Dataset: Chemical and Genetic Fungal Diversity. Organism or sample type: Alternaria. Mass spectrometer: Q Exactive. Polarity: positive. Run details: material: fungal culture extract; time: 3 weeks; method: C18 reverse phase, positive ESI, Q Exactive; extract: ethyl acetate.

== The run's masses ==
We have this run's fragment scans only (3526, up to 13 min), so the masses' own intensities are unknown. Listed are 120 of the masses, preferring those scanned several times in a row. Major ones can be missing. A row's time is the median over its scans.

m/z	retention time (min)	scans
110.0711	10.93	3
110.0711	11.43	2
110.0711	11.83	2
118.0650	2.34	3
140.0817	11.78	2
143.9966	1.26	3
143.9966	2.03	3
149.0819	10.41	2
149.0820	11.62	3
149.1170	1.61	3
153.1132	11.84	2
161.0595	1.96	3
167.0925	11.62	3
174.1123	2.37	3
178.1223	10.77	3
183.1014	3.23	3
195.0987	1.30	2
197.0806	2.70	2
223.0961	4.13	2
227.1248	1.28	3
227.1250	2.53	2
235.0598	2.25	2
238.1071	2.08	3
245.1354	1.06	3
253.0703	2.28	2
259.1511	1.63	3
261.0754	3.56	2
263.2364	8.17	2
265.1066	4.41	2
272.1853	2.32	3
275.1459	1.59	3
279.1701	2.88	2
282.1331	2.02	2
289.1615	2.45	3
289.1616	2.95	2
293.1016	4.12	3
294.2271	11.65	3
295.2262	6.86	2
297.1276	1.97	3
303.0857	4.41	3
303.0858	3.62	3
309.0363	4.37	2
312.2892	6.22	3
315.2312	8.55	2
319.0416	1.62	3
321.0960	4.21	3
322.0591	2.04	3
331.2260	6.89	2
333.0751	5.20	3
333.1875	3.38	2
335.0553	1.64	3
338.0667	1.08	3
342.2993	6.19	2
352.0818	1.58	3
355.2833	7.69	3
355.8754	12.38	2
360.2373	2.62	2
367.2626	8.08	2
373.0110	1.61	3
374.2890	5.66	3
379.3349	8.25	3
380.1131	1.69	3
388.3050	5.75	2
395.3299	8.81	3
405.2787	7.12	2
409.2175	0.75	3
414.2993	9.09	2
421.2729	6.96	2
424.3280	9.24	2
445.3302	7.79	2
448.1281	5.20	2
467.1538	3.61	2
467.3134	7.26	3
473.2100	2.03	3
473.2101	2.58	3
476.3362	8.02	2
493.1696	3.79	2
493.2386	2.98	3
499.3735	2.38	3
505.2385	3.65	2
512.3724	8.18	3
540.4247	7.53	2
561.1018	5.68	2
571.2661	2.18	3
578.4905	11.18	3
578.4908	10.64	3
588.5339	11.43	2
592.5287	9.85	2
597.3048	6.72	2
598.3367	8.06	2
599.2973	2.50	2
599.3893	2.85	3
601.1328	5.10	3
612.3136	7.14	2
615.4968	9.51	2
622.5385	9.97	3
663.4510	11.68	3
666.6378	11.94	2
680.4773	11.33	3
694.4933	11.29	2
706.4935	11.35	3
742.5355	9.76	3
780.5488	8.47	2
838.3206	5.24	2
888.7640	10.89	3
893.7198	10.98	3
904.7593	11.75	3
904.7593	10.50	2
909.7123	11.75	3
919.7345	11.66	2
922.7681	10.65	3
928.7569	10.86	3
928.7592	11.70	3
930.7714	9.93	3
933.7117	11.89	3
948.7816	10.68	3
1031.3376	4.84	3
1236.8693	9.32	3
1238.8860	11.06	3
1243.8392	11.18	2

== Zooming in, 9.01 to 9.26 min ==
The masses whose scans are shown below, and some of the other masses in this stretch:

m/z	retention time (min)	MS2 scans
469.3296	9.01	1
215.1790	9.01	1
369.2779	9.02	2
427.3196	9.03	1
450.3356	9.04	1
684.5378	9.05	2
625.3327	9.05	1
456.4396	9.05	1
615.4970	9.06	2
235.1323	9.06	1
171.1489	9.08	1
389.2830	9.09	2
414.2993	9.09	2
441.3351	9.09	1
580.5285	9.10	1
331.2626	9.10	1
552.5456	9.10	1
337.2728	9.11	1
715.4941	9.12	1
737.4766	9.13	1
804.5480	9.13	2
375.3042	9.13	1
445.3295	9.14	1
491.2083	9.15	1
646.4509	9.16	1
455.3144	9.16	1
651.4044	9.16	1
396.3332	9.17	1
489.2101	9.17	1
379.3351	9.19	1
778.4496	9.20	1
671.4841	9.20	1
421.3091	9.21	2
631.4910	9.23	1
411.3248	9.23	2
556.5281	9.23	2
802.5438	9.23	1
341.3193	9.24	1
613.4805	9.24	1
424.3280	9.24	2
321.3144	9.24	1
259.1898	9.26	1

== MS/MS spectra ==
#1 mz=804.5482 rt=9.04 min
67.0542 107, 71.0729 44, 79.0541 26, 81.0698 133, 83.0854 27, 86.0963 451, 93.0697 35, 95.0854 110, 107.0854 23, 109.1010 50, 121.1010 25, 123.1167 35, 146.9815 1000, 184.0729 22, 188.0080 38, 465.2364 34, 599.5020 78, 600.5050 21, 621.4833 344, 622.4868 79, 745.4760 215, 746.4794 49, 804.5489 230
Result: Tentatively the lipid PC 36:4 (C44H80NO8P, [M+Na]+). Estimated probability 0.60.
Assigned peaks: 67.0542 C5H7+ | 81.0698 C6H9+ | 86.0963 C5H12N+ | 95.0854 C7H11+ | 109.1010 C8H13+ | 146.9815 C2H5NaO4P+ | 745.4760 C41H71NaO8P+ (C3H9N lost) | 804.5489 C44H80NNaO8P+ precursor

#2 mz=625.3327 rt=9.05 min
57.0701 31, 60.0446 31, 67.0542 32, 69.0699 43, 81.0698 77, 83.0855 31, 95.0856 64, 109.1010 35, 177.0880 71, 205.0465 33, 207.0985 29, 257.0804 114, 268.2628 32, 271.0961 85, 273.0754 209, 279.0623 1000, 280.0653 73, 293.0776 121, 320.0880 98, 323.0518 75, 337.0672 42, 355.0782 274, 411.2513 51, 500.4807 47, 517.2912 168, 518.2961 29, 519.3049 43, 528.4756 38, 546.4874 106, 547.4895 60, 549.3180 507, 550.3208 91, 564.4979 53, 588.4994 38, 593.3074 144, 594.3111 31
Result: Tentative composition C34H50NaO9+. Estimated probability 0.59.
Assigned peaks: 69.0699 C5H9+ | 81.0698 C6H9+ | 95.0856 C7H11+ | 177.0880 C9H14NaO2+ | 257.0804 C15H13O4+ | 271.0961 C16H15O4+ | 273.0754 C15H13O5+ | 279.0623 C15H12NaO4+ | 293.0776 C16H14NaO4+ | 323.0518 C16H12NaO6+ | 337.0672 C17H14NaO6+ | 355.0782 C17H16NaO7+ | 517.2912 C31H42NaO5+ (C3H8O4 lost) | 593.3074 C33H46NaO8+ (CH4O lost)

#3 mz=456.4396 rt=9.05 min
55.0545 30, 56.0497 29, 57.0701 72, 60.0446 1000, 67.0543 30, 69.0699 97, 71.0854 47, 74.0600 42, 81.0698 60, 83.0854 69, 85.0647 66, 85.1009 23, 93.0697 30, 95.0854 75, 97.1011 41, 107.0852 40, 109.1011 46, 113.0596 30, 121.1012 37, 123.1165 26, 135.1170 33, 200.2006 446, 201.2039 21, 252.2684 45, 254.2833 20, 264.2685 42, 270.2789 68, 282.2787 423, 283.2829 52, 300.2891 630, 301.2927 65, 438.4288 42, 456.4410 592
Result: Tentative composition C28H58NO3+. Estimated probability 0.78.
Assigned peaks: 57.0701 C4H9+ | 60.0446 C2H6NO+ | 69.0699 C5H9+ | 71.0854 C5H11+ | 74.0600 C3H8NO+ | 81.0698 C6H9+ | 83.0854 C6H11+ | 85.0647 C5H9O+ | 95.0854 C7H11+ | 97.1011 C7H13+ | 107.0852 C8H11+ | 109.1011 C8H13+ | 200.2006 C12H26NO+ | 252.2684 C17H34N+ | 270.2789 C17H36NO+ (C11H22O2 lost) | 282.2787 C18H36NO+ (C10H22O2 lost) | 300.2891 C18H38NO2+ (C10H20O lost) | 438.4288 C28H56NO2+ (H2O lost) | 456.4410 C28H58NO3+ precursor

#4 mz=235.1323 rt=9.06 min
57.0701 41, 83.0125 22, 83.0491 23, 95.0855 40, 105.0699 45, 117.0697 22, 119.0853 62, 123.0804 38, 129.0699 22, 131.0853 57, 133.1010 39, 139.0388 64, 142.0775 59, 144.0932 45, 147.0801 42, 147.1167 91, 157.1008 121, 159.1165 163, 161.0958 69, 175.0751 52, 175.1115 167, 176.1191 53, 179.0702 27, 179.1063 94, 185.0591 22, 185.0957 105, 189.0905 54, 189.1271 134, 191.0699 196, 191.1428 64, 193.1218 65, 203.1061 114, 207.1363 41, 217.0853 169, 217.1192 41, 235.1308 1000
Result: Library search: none. Formula: undetermined. Losses from the precursor: CH4O to 203.1061, C2H2O to 193.1218, CH2O2 to 189.1271, C2H4O2 to 175.1115. By mass alone: 159.1165 C12H15+, 157.1008 C12H13+, 147.1167 C11H15+, 139.0388 C7H7O3+, 133.1010 C10H13+, 131.0853 C10H11+, 129.0699 C10H9+, 123.0804 C8H11O+, 119.0853 C9H11+, 117.0697 C9H9+, 105.0699 C8H9+, 95.0855 C7H11+, 83.0491 C5H7O+, 83.0125 C4H3O2+, 57.0701 C4H9+.

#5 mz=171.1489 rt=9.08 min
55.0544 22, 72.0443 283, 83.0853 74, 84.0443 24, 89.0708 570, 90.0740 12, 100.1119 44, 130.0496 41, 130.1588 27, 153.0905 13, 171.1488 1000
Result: Tentatively 3-Cyclohexyl-1,1-dimethylurea, CN(C)C(=O)NC1CCCCC1 (C9H18N2O, [M+H]+). Estimated probability 0.52.
Ranked candidates for C9H18N2O [M+H]+: 52% 3-Cyclohexyl-1,1-dimethylurea, CN(C)C(=O)NC1CCCCC1 | 48% other
Assigned peaks: 72.0443 C3H6NO+ (C6H13N lost) | 83.0853 C6H11+ (C3H8N2O lost) | 84.0443 C4H6NO+ (C5H13N lost) | 89.0708 C3H9N2O+ (C6H10 lost) | 100.1119 C6H14N+ (C3H5NO lost) | 171.1488 C9H19N2O+ precursor

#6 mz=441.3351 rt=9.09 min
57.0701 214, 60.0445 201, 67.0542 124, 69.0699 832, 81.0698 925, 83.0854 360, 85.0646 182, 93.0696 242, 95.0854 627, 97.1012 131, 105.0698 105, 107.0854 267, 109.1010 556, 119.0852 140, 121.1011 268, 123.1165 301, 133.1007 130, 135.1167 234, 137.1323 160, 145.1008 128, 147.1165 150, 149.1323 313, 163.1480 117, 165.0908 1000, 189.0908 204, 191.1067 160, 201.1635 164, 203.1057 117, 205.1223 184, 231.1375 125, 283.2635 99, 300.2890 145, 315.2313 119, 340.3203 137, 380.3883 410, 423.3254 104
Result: Ion C29H45O3+, likely [M+H]+ of C29H44O3; structure open. Estimated probability 0.79.
Ranked candidates for C29H44O3 [M+H]+: 41% Vatiquinone, CC(C)=CCCC(C)=CCCC(C)=CCCC(C)(O)CCC1=C(C)C(=O)C(C)=C(C)C1=O | 13% 13'-hydroxy-alpha-tocotrienol, CC(=CCCC(C)=CCCC(C)=CCCC1(C)CCc2c(C)c(O)c(C)c(C)c2O1)CO | 6% CC(C)=CCCC(C)=CCCC(C)=CCCC1(C)CCc2c(CO)c(O)c(C)c(C)c2O1 | 40% other
Assigned peaks: 57.0701 C4H9+ | 67.0542 C5H7+ | 69.0699 C5H9+ | 81.0698 C6H9+ | 83.0854 C6H11+ | 85.0646 C5H9O+ | 93.0696 C7H9+ | 95.0854 C7H11+ | 97.1012 C7H13+ | 105.0698 C8H9+ | 107.0854 C8H11+ | 109.1010 C8H13+ | 119.0852 C9H11+ | 121.1011 C9H13+ | 123.1165 C9H15+ | 133.1007 C10H13+ | 135.1167 C10H15+ | 137.1323 C10H17+ | 145.1008 C11H13+ | 147.1165 C11H15+ | 149.1323 C11H17+ | 163.1480 C12H19+ | 165.0908 C10H13O2+ | 189.0908 C12H13O2+ | 191.1067 C12H15O2+ | 201.1635 C15H21+ | 203.1057 C13H15O2+ | 205.1223 C13H17O2+ | 231.1375 C15H19O2+ | 283.2635 C18H35O2+ (C11H10O lost) | 315.2313 C21H31O2+ (C8H14O lost) | 423.3254 C29H43O2+ (H2O lost)

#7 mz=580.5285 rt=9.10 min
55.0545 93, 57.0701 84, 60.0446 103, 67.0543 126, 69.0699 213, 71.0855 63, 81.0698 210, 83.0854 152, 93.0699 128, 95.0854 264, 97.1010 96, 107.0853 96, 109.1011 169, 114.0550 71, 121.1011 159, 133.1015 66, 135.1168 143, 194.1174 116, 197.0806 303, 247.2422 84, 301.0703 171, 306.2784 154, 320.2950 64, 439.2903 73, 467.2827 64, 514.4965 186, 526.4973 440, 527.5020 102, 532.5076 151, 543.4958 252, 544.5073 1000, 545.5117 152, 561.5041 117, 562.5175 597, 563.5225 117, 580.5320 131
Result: Tentatively the lipid Cer 36:2;O3 (C36H69NO4, [M+H]+). Estimated probability 0.53.
Assigned peaks: 55.0545 C4H7+ | 57.0701 C4H9+ | 60.0446 C2H6NO+ | 67.0543 C5H7+ | 69.0699 C5H9+ | 71.0855 C5H11+ | 81.0698 C6H9+ | 83.0854 C6H11+ | 93.0699 C7H9+ | 95.0854 C7H11+ | 97.1010 C7H13+ | 107.0853 C8H11+ | 109.1011 C8H13+ | 114.0550 C5H8NO2+ | 121.1011 C9H13+ | 133.1015 C10H13+ | 135.1168 C10H15+ | 194.1174 C11H16NO2+ | 197.0806 C10H13O4+ | 247.2422 C18H31+ | 306.2784 C20H36NO+ | 320.2950 C21H38NO+ | 514.4965 C35H64NO+ | 526.4973 C36H64NO+ (3 H2O lost) | 532.5076 C35H66NO2+ (CH4O2 lost) | 544.5073 C36H66NO2+ (2 H2O lost) | 562.5175 C36H68NO3+ (H2O lost) | 580.5320 C36H70NO4+ precursor

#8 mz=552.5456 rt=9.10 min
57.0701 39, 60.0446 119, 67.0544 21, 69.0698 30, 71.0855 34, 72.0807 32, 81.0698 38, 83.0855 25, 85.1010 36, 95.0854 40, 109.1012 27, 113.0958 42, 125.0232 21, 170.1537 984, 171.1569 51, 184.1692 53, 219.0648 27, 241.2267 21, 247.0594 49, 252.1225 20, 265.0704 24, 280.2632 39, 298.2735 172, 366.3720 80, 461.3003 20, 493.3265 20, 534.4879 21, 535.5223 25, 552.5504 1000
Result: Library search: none. Tentative formulas, best first: C34H70N3O2+ 0.85. If right, neutral C34H69N3O2, [M+H]+. If C34H70N3O2+: assigned ions: 366.3720 C24H48NO+, 298.2735 C18H36NO2+, 184.1692 C11H22NO+, 170.1537 C10H20NO+, 113.0958 C7H13O+, 95.0854 C7H11+, 60.0446 C2H6NO+.

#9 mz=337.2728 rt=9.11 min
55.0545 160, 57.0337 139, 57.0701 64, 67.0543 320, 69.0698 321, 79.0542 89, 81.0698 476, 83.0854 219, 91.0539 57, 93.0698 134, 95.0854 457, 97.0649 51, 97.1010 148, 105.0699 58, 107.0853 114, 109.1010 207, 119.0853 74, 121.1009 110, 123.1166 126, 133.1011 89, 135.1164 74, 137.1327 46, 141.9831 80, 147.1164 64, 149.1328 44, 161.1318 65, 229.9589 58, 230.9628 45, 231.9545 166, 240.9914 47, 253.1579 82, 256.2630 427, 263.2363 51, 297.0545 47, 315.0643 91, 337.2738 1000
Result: Tentatively the lipid MG 18:2 (C21H38O4, [M+H-H2O]+). Estimated probability 0.69.
Assigned peaks: 55.0545 C4H7+ | 57.0337 C3H5O+ | 57.0701 C4H9+ | 67.0543 C5H7+ | 69.0698 C5H9+ | 79.0542 C6H7+ | 81.0698 C6H9+ | 83.0854 C6H11+ | 91.0539 C7H7+ | 93.0698 C7H9+ | 95.0854 C7H11+ | 97.0649 C6H9O+ | 97.1010 C7H13+ | 105.0699 C8H9+ | 107.0853 C8H11+ | 109.1010 C8H13+ | 119.0853 C9H11+ | 121.1009 C9H13+ | 123.1166 C9H15+ | 133.1011 C10H13+ | 135.1164 C10H15+ | 137.1327 C10H17+ | 147.1164 C11H15+ (C10H22O3 lost) | 149.1328 C11H17+ (C10H20O3 lost) | 161.1318 C12H17+ (C9H20O3 lost) | 263.2363 C18H31O+ (C3H6O2 lost) | 337.2738 C21H37O3+ precursor

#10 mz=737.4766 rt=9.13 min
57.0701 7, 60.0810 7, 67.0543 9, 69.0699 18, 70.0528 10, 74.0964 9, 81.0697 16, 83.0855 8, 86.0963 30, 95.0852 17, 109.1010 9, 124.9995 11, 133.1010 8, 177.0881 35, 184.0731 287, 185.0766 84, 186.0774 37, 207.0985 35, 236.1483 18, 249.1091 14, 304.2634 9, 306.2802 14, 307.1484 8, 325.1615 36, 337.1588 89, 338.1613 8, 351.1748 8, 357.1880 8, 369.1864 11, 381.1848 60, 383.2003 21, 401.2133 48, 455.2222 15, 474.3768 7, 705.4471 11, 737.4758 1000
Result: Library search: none. Formula: undetermined. By mass alone: 95.0852 C7H11+, 86.0963 C5H12N+, 81.0697 C6H9+, 69.0699 C5H9+.

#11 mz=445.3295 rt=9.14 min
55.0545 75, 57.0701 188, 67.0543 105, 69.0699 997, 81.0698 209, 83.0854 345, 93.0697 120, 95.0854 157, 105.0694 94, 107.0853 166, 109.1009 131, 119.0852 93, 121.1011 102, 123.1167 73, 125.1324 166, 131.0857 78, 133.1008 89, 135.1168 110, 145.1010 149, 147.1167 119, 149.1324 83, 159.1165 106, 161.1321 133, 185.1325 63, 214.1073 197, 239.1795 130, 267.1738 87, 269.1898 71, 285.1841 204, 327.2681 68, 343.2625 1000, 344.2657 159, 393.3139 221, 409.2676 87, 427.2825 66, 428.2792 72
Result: Ion C28H45O4+, likely [M+H]+ of C28H44O4; structure open. Estimated probability 0.82.
Assigned peaks: 55.0545 C4H7+ | 57.0701 C4H9+ | 67.0543 C5H7+ | 69.0699 C5H9+ | 81.0698 C6H9+ | 83.0854 C6H11+ | 93.0697 C7H9+ | 95.0854 C7H11+ | 105.0694 C8H9+ | 107.0853 C8H11+ | 109.1009 C8H13+ | 119.0852 C9H11+ | 121.1011 C9H13+ | 123.1167 C9H15+ | 125.1324 C9H17+ | 131.0857 C10H11+ | 133.1008 C10H13+ | 135.1168 C10H15+ | 145.1010 C11H13+ | 147.1167 C11H15+ | 149.1324 C11H17+ | 159.1165 C12H15+ | 161.1321 C12H17+ | 185.1325 C14H17+ | 239.1795 C18H23+ | 269.1898 C19H25O+ (C9H20O3 lost) | 285.1841 C19H25O2+ (C9H20O2 lost) | 327.2681 C23H35O+ (C5H10O3 lost) | 343.2625 C23H35O2+ (C5H10O2 lost)

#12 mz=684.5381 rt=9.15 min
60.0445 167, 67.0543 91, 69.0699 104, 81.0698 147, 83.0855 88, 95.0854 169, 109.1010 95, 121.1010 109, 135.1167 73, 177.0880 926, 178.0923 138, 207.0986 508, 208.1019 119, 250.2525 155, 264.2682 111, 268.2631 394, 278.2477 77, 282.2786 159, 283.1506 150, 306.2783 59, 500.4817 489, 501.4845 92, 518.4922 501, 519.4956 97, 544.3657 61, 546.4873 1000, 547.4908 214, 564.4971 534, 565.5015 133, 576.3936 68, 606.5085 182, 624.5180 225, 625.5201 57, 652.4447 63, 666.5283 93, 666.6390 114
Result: Tentative composition C39H74NO8+. Estimated probability 0.77.
Assigned peaks: 60.0445 C2H6NO+ | 67.0543 C5H7+ | 69.0699 C5H9+ | 81.0698 C6H9+ | 83.0855 C6H11+ | 95.0854 C7H11+ | 109.1010 C8H13+ | 121.1010 C9H13+ | 135.1167 C10H15+ | 250.2525 C17H32N+ | 264.2682 C18H34N+ | 268.2631 C17H34NO+ | 278.2477 C18H32NO+ | 282.2786 C18H36NO+ | 306.2783 C20H36NO+ | 500.4817 C34H62NO+ (C5H12O7 lost) | 518.4922 C34H64NO2+ (C5H10O6 lost) | 546.4873 C35H64NO3+ (C4H10O5 lost) | 564.4971 C35H66NO4+ (C4H8O4 lost) | 606.5085 C37H68NO5+ (C2H6O3 lost) | 624.5180 C37H70NO6+ (C2H4O2 lost) | 666.5283 C39H72NO7+ (H2O lost)

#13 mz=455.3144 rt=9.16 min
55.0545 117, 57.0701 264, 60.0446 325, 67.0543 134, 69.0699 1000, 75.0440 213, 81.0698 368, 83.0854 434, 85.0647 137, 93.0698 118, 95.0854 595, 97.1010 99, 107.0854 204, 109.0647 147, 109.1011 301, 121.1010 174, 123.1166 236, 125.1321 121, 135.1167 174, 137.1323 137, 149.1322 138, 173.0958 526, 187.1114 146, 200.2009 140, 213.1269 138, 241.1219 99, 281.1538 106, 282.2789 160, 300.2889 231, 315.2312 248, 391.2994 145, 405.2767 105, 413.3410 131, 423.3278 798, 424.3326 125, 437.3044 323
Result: Tentative composition C29H43O4+. Estimated probability 0.86.
Assigned peaks: 55.0545 C4H7+ | 57.0701 C4H9+ | 67.0543 C5H7+ | 69.0699 C5H9+ | 75.0440 C3H7O2+ | 81.0698 C6H9+ | 83.0854 C6H11+ | 85.0647 C5H9O+ | 93.0698 C7H9+ | 95.0854 C7H11+ | 97.1010 C7H13+ | 107.0854 C8H11+ | 109.0647 C7H9O+ | 109.1011 C8H13+ | 121.1010 C9H13+ | 123.1166 C9H15+ | 125.1321 C9H17+ | 135.1167 C10H15+ | 137.1323 C10H17+ | 149.1322 C11H17+ | 173.0958 C12H13O+ | 187.1114 C13H15O+ | 213.1269 C15H17O+ | 241.1219 C16H17O2+ | 281.1538 C19H21O2+ (C10H22O2 lost) | 315.2312 C21H31O2+ (C8H12O2 lost) | 391.2994 C28H39O+ (CH2O2 + H2O lost) | 405.2767 C28H37O2+ | 437.3044 C29H41O3+ (H2O lost)

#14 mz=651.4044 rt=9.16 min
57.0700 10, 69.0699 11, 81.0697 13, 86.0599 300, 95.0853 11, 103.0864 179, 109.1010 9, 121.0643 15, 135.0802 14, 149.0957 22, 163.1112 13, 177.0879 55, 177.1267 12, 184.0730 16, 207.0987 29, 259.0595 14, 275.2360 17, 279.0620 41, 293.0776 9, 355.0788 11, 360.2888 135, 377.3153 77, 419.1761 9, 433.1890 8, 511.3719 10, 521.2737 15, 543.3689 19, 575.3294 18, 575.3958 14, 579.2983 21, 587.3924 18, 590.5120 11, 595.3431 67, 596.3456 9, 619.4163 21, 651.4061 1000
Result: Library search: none. Formula: undetermined. Losses from the precursor: C4H8 to 595.3431. By mass alone: 149.0957 C10H13O+, 103.0864 C4H11N2O+, 86.0599 C4H8NO+.

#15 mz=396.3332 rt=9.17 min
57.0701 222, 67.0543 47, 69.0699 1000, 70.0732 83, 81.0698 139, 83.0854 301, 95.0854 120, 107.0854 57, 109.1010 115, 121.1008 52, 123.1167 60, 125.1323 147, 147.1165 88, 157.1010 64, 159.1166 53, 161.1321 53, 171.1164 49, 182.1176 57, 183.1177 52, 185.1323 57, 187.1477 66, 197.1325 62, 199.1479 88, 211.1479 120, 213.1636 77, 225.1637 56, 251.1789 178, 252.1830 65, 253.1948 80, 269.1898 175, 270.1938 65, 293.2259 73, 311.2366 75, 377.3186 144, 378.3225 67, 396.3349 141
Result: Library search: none. Formula: undetermined. By mass alone: 161.1321 C12H17+, 159.1166 C12H15+, 157.1010 C12H13+, 147.1165 C11H15+, 125.1323 C9H17+, 123.1167 C9H15+, 121.1008 C9H13+, 109.1010 C8H13+, 107.0854 C8H11+, 95.0854 C7H11+, 83.0854 C6H11+, 81.0698 C6H9+, 69.0699 C5H9+, 57.0701 C4H9+.

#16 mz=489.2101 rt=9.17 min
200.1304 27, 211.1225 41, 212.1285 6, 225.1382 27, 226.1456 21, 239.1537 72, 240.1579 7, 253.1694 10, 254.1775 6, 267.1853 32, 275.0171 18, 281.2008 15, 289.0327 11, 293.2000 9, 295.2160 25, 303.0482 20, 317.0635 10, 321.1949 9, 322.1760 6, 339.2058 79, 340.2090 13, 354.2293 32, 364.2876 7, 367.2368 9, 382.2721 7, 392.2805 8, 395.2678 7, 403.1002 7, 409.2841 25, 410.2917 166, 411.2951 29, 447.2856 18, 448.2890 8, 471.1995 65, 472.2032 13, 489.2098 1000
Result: Tentative composition C26H38BrN2O2+. Estimated probability 0.56.
Assigned peaks: 200.1304 C13H16N2+• | 211.1225 C14H15N2+ | 225.1382 C15H17N2+ | 226.1456 C15H18N2+• | 239.1537 C16H19N2+ | 253.1694 C17H21N2+ | 267.1853 C18H23N2+ | 275.0171 C13H12BrN2+ | 281.2008 C19H25N2+ | 289.0327 C14H14BrN2+ | 293.2000 C20H25N2+ (C6H13BrO2 lost) | 295.2160 C20H27N2+ (C6H11BrO2 lost) | 303.0482 C15H16BrN2+ (C11H22O2 lost) | 317.0635 C16H18BrN2+ (C10H20O2 lost) | 339.2058 C21H27N2O2+ (C5H11Br lost) | 354.2293 C22H30N2O2+• | 367.2368 C23H31N2O2+ (C3H7Br lost) | 382.2721 C25H36NO2+ (CH2BrN lost) | 403.1002 C20H24BrN2O2+ (C6H14 lost) | 409.2841 C26H37N2O2+ (HBr lost) | 410.2917 C26H38N2O2+• | 471.1995 C26H36BrN2O+ (H2O lost) | 489.2098 C26H38BrN2O2+ precursor

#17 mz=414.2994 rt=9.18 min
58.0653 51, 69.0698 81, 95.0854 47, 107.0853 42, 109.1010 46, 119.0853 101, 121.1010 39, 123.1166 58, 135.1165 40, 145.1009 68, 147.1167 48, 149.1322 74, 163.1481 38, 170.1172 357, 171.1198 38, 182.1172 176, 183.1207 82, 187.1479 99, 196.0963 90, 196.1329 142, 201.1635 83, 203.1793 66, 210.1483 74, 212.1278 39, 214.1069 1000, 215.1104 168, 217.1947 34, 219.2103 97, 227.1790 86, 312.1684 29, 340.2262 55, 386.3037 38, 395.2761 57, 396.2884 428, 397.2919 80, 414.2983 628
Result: Ion C26H40NO3+, likely [M+H]+ of C26H39NO3; structure open. Estimated probability 0.99.
Ranked candidates for C26H39NO3 [M+H]+: 28% CC=C(C)C1C=CC2CC(C)CC(C)C2C1C(O)=C1C(=O)C(C(C)CC)N(C)C1=O | 17% Trichobotrysin E, CC=C(C)C1C(C)=CC2CCCC(C)C2C1C(O)=C1C(=O)C(C(C)CC)N(C)C1=O | 55% other
Assigned peaks: 58.0653 C3H8N+ | 69.0698 C5H9+ | 95.0854 C7H11+ | 107.0853 C8H11+ | 109.1010 C8H13+ | 119.0853 C9H11+ | 123.1166 C9H15+ | 135.1165 C10H15+ | 145.1009 C11H13+ | 147.1167 C11H15+ | 149.1322 C11H17+ | 170.1172 C9H16NO2+ | 182.1172 C10H16NO2+ | 187.1479 C14H19+ | 196.0963 C10H14NO3+ | 196.1329 C11H18NO2+ | 201.1635 C15H21+ | 203.1793 C15H23+ | 210.1483 C12H20NO2+ | 219.2103 C16H27+ (C10H13NO3 lost) | 227.1790 C17H23+ (C9H17NO3 lost) | 340.2262 C22H30NO2+ (C4H10O lost) | 396.2884 C26H38NO2+ (H2O lost) | 414.2983 C26H40NO3+ precursor

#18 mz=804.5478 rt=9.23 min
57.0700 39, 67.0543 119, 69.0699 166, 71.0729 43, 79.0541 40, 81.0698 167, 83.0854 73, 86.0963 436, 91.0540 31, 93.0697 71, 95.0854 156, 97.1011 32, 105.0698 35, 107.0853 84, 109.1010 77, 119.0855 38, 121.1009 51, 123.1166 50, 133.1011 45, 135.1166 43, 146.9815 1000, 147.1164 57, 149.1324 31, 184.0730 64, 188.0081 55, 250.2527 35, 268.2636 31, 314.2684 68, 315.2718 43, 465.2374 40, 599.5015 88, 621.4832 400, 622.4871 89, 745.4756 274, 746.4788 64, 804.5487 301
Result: Tentatively the lipid PC 36:4 (C44H80NO8P, [M+Na]+). Estimated probability 0.59.
Assigned peaks: 67.0543 C5H7+ | 69.0699 C5H9+ | 79.0541 C6H7+ | 81.0698 C6H9+ | 83.0854 C6H11+ | 86.0963 C5H12N+ | 93.0697 C7H9+ | 95.0854 C7H11+ | 107.0853 C8H11+ | 109.1010 C8H13+ | 121.1009 C9H13+ | 123.1166 C9H15+ | 133.1011 C10H13+ | 135.1166 C10H15+ | 146.9815 C2H5NaO4P+ | 147.1164 C11H15+ | 188.0081 C4H8NNaO4P+ | 314.2684 C18H36NO3+ | 745.4756 C41H71NaO8P+ (C3H9N lost) | 804.5487 C44H80NNaO8P+ precursor

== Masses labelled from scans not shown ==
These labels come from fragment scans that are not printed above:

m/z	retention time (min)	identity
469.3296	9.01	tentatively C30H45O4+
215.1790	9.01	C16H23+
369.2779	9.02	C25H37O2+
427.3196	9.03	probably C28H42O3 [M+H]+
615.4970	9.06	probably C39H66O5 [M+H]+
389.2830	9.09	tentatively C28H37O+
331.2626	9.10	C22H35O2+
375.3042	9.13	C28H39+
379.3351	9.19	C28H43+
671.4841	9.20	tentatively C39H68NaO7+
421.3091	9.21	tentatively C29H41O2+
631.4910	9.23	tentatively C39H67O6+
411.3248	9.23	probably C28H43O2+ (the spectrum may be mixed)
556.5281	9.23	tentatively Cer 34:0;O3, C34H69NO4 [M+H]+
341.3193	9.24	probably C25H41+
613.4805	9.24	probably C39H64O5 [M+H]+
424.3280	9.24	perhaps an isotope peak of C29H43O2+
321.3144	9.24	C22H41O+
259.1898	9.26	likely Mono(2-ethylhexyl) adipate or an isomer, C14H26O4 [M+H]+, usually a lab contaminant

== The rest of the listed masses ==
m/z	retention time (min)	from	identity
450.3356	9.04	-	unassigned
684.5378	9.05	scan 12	tentatively C39H74NO8+
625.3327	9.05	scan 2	tentatively C34H50NaO9+
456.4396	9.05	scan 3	tentatively C28H58NO3+
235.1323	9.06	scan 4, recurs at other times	unassigned (perhaps background, or a peak's tail)
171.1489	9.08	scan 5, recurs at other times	tentatively 3-Cyclohexyl-1,1-dimethylurea, C9H18N2O [M+H]+ (perhaps background, or a peak's tail)
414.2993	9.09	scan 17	probably C26H39NO3 [M+H]+
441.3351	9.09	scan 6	probably C29H44O3 [M+H]+
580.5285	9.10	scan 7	tentatively Cer 36:2;O3, C36H69NO4 [M+H]+
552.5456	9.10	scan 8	unassigned
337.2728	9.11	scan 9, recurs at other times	tentatively MG 18:2, C21H38O4 [M+H-H2O]+ (perhaps background, or a peak's tail)
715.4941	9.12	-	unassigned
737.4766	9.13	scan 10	unassigned
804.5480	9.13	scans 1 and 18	tentatively PC 36:4, C44H80NO8P [M+Na]+
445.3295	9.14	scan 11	probably C28H44O4 [M+H]+
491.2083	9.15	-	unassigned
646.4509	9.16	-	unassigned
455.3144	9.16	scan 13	tentatively C29H43O4+
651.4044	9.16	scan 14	unassigned
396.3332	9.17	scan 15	unassigned
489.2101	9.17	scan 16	tentatively C26H38BrN2O2+
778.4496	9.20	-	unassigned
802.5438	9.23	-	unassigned